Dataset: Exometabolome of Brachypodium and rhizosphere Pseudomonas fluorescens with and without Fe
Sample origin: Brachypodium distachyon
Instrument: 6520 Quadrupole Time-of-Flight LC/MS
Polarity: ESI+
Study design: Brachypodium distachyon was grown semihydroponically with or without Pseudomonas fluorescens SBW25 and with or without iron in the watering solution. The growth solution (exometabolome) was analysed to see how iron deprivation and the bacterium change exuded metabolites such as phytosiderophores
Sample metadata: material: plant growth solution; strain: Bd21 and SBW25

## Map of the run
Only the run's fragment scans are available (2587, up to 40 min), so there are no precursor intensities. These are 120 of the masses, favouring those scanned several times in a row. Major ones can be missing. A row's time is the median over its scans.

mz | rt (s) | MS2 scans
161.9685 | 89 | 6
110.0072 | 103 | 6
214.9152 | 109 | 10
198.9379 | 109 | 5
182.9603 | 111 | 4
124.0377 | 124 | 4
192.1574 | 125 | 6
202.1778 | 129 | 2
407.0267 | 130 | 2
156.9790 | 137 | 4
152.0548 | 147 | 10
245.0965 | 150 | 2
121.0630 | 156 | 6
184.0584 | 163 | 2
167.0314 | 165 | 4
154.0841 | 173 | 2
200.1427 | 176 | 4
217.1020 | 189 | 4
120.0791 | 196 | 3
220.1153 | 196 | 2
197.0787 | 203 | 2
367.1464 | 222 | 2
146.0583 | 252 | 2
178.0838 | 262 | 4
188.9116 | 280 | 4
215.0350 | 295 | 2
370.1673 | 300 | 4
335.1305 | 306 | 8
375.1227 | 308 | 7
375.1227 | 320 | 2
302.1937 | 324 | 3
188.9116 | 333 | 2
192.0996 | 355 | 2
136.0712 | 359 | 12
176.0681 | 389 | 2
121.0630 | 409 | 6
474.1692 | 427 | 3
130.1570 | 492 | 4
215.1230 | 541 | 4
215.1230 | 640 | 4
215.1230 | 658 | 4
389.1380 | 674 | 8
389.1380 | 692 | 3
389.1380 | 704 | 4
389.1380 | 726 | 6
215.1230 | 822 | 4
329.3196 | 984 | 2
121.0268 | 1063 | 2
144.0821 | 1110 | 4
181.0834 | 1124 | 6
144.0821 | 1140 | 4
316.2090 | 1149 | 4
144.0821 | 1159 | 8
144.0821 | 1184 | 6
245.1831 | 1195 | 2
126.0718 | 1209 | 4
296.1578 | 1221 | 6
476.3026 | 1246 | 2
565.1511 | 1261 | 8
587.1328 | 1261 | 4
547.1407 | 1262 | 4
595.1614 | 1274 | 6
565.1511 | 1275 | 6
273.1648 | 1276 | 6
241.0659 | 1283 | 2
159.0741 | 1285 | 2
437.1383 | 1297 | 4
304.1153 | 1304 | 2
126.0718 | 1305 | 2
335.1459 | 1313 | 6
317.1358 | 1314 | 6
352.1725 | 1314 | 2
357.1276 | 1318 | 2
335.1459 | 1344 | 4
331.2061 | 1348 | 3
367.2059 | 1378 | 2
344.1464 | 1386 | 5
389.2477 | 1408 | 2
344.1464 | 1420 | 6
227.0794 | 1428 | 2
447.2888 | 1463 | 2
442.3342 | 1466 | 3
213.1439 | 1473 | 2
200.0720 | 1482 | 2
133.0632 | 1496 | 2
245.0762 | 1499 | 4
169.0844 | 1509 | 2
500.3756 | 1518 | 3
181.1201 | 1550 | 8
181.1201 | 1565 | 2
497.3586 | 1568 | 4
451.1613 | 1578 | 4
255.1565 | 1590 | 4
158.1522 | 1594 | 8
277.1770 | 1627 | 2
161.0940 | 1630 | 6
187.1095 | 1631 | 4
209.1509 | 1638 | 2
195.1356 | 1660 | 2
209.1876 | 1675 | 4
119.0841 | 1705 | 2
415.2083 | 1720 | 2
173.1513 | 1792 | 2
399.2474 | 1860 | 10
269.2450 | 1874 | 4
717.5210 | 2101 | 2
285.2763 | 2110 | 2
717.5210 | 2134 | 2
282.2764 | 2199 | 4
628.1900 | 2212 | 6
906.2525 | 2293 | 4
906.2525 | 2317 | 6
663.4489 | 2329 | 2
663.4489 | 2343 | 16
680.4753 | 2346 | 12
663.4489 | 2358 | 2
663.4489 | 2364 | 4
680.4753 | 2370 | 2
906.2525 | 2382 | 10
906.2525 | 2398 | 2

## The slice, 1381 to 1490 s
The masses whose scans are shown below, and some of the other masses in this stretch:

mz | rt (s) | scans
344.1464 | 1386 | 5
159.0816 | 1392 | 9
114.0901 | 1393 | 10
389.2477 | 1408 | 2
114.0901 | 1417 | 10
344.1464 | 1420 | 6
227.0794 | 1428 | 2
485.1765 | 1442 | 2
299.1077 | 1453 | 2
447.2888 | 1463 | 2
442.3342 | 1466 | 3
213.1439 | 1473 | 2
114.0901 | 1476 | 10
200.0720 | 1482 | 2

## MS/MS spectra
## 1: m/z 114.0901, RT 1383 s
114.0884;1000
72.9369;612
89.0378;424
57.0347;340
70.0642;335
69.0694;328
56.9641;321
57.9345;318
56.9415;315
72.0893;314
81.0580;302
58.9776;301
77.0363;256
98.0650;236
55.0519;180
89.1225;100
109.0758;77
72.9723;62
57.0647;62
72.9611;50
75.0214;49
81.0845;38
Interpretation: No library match. No confident formula. Mass differences fit CH3NO to 69.0694. By mass alone: 70.0642 C4H8N+, 69.0694 C5H9+.

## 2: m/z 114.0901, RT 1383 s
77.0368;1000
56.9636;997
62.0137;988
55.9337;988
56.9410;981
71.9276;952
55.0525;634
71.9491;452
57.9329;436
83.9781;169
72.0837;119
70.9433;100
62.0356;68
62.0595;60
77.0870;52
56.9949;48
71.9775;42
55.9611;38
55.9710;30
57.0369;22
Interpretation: Tentative composition C6H12NO+. This scan alone may not settle the call. Some main peaks are unassigned, so the spectrum may be mixed.

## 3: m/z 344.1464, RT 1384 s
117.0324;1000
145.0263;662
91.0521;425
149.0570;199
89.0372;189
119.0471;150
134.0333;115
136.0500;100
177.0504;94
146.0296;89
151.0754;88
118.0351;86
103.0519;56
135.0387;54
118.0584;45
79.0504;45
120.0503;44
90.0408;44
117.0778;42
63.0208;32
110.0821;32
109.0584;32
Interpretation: The ion is C19H22NO5+. This scan alone may not settle the call.
Fragment ions: 145.0263: C9H5O2+; 136.0500: C8H8O2+•; 119.0471: C8H7O+; 117.0324: C8H5O+; 89.0372: C7H5+

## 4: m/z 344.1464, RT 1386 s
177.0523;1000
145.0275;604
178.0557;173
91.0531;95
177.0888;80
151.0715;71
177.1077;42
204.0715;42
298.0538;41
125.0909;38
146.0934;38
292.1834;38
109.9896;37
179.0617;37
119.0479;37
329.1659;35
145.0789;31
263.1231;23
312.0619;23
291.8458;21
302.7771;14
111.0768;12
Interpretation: The ion is C19H22NO5+. This scan alone may not settle the call.
Fragment ions: 177.0888: C11H13O2+; 177.0523: C10H9O3+; 145.0275: C9H5O2+; 91.0531: C7H7+

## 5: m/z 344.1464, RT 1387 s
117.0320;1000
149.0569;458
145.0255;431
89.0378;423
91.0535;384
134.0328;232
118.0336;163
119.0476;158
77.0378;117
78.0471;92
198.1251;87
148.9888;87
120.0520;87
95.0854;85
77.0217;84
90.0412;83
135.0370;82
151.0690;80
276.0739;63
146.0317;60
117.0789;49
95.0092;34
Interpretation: The ion is C19H22NO5+. Class: Cinnamic acids and derivatives. This scan alone may not settle the call.
Fragment ions: 198.1251: C14H16N+; 119.0476: C8H7O+; 117.0320: C8H5O+; 95.0854: C7H11+; 91.0535: C7H7+; 89.0378: C7H5+; 77.0378: C6H5+; 77.0217: C2H5O3+

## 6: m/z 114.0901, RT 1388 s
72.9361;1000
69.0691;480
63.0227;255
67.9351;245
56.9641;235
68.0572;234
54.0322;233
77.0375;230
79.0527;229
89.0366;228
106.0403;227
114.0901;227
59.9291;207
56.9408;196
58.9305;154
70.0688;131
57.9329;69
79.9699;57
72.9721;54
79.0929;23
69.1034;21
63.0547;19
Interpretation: Tentative composition C6H12NO+. Some main peaks are unassigned, so the spectrum may be mixed.

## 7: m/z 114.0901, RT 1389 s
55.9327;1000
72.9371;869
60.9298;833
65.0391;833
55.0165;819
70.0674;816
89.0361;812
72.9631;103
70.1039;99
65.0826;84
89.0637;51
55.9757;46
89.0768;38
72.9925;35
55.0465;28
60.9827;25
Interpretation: Tentative composition C6H12NO+. Some main peaks are unassigned, so the spectrum may be mixed.

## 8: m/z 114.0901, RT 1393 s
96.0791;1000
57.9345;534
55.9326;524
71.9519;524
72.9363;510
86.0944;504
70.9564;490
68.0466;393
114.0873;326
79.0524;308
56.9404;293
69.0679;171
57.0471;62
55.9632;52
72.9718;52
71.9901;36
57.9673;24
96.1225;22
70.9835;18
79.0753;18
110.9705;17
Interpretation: Likely formula C6H11NO ([M+H]+, ion C6H12NO+). Some main peaks are unassigned, so the spectrum may be mixed.

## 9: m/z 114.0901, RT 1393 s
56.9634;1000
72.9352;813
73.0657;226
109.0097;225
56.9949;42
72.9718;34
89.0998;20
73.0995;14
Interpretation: The ion is C6H12NO+. This scan alone may not settle the call. Some main peaks are unassigned, so the spectrum may be mixed.

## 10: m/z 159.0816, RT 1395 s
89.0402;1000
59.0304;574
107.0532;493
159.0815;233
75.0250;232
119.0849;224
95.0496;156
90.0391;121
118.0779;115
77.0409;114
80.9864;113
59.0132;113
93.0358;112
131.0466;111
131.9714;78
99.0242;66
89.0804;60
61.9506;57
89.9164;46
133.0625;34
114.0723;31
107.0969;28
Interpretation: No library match. No confident formula. By mass alone: 119.0849 C9H11+.

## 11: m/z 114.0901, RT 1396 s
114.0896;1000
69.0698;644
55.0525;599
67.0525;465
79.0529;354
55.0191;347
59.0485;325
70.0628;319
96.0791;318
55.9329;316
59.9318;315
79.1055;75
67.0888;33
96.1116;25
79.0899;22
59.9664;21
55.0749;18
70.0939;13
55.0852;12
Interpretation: The ion is C6H12NO+. This scan alone may not settle the call.

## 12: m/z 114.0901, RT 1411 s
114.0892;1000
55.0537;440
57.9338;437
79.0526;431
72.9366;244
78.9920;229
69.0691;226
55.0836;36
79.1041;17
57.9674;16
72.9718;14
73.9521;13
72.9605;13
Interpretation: The ion is C6H12NO+.
Fragment ions: 114.0892: C6H12NO+ precursor; 79.0526: C6H7+ (H2O + NH3 lost); 69.0691: C5H9+ (CH3NO lost); 55.0537: C4H7+ (C2H5NO lost)

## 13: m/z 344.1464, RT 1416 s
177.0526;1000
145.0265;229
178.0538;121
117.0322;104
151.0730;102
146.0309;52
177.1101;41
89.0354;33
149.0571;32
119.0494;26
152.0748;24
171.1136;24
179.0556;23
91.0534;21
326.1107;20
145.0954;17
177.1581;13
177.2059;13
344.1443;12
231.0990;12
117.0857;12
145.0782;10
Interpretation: [M+H]+ of n-feruloyl-3-methoxytyramine (C19H21NO5); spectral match. COc1cc(C=CC(O)=NCCc2ccc(O)c(OC)c2)ccc1O.
Fragment ions: 344.1443: C19H22NO5+ precursor; 177.0526: C10H9O3+; 151.0730: C9H11O2+; 145.0265: C9H5O2+; 117.0322: C8H5O+

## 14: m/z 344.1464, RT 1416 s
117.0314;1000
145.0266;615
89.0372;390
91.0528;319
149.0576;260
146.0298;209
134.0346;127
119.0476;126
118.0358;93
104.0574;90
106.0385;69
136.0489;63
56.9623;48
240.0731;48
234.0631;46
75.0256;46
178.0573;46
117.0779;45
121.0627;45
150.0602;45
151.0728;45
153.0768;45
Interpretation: The ion is C19H22NO5+. Class: Cinnamic acids and derivatives.
Fragment ions: 149.0576: C9H9O2+; 145.0266: C9H5O2+; 134.0346: C8H6O2+•; 119.0476: C8H7O+; 117.0314: C8H5O+; 91.0528: C7H7+; 89.0372: C7H5+

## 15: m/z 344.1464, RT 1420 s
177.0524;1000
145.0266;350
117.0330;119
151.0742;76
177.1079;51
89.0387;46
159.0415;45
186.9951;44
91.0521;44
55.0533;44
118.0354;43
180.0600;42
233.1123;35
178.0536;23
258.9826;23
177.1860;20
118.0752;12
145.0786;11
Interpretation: [M+H]+ of C19H21NO5. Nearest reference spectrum n-feruloyl-3-methoxytyramine, COc1cc(C=CC(O)=NCCc2ccc(O)c(OC)c2)ccc1O; the fit is partial, so an isomer is as likely.
Fragment ions: 177.0524: C10H9O3+; 151.0742: C9H11O2+; 145.0266: C9H5O2+; 117.0330: C8H5O+

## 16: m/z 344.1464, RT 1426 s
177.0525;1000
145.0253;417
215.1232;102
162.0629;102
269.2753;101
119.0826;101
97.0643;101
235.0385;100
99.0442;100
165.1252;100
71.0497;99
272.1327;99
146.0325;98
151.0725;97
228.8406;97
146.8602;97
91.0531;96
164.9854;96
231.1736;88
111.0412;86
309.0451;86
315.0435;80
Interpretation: The ion is C19H22NO5+.
Fragment ions: 177.0525: C10H9O3+; 165.1252: C11H17O+; 99.0442: C5H7O2+; 97.0643: C6H9O+; 91.0531: C7H7+

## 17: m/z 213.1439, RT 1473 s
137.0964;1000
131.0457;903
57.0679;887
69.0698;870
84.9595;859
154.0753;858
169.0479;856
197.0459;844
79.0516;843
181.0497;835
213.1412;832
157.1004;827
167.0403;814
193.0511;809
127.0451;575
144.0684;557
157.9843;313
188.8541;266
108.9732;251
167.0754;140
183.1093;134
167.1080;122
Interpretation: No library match. No confident formula.

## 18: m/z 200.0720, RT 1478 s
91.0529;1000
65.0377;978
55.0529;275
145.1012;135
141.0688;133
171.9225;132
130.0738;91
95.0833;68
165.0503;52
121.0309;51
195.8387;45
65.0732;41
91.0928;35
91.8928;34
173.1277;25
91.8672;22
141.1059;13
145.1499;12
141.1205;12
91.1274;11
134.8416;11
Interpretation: Tentative composition C9H14NO2S+.
Fragment ions: 121.0309: C4H9O2S+ (C5H5N lost); 91.0529: C7H7+; 65.0377: C5H5+; 55.0529: C4H7+

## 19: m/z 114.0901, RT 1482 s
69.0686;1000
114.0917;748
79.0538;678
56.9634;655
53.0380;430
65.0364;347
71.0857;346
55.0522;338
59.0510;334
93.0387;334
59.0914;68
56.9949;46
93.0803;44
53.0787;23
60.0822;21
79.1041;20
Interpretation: The ion is C6H12NO+.
Fragment ions: 114.0917: C6H12NO+ precursor; 79.0538: C6H7+ (H2O + NH3 lost); 71.0857: C5H11+ (HNCO lost); 69.0686: C5H9+ (CH3NO lost); 53.0380: C4H5+ (C2H7NO lost)

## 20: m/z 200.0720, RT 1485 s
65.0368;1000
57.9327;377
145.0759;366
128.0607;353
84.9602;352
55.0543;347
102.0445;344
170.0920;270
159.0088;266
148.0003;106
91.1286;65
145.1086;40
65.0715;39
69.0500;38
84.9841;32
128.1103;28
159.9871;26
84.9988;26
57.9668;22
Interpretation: The ion is C9H14NO2S+. This scan alone may not settle the call. Some main peaks are unassigned, so the spectrum may be mixed.

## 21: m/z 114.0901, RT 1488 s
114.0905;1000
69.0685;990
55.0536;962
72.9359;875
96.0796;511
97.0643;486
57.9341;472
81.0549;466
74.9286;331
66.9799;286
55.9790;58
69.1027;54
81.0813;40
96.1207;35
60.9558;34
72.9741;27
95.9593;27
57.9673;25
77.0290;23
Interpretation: Likely formula C6H11NO ([M+H]+, ion C6H12NO+).
Ranked candidates for C6H11NO [M+H]+: Caprolactam, OC1=NCCCCC1: 0.17; 2-(aminomethyl)pent-1-en-1-one, CCCC(=C=O)CN: 0.04; 2-aminohexa-2,4-dien-3-ol, CC=CC(O)=C(C)N: 0.03; something else: 0.76
Fragment ions: 114.0905: C6H12NO+ precursor; 97.0643: C6H9O+ (NH3 lost); 96.0796: C6H10N+ (H2O lost); 69.0685: C5H9+ (CH3NO lost); 55.0536: C4H7+ (C2H5NO lost)

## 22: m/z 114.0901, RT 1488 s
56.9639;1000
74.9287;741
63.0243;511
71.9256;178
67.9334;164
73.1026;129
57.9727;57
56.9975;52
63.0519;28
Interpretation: Tentative composition C6H12NO+. This scan alone may not settle the call. Some main peaks are unassigned, so the spectrum may be mixed.

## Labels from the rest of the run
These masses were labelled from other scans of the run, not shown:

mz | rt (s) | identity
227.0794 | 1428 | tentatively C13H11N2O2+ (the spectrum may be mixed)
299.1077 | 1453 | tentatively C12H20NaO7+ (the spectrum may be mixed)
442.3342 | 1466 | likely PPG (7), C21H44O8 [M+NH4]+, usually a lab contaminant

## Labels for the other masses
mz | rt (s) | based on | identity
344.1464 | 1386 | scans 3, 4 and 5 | probably C19H22NO5+
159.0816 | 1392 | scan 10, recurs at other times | no label (perhaps background, or a peak's tail)
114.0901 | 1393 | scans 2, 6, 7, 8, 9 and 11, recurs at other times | probably C6H11NO [M+H]+ (the spectrum may be mixed) (perhaps background, or a peak's tail)
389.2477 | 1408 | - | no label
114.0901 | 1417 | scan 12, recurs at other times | C6H12NO+ (perhaps background, or a peak's tail)
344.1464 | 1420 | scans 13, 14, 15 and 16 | putatively n-feruloyl-3-methoxytyramine, C19H21NO5 [M+H]+
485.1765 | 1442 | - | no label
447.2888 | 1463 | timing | probably [M+Na]+ of the molecule that gives 442.3342 (likely PPG (7)), usually a lab contaminant
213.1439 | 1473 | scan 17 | no label
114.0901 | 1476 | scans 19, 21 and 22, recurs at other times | probably C6H11NO [M+H]+ (perhaps background, or a peak's tail)
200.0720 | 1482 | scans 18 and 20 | tentatively C9H14NO2S+

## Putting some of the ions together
- At 1466 s, 2 masses probably come from one molecule, likely PPG (7) (C21H44O8), usually a lab contaminant: 442.3342 [M+NH4]+ and 447.2888 [M+Na]+.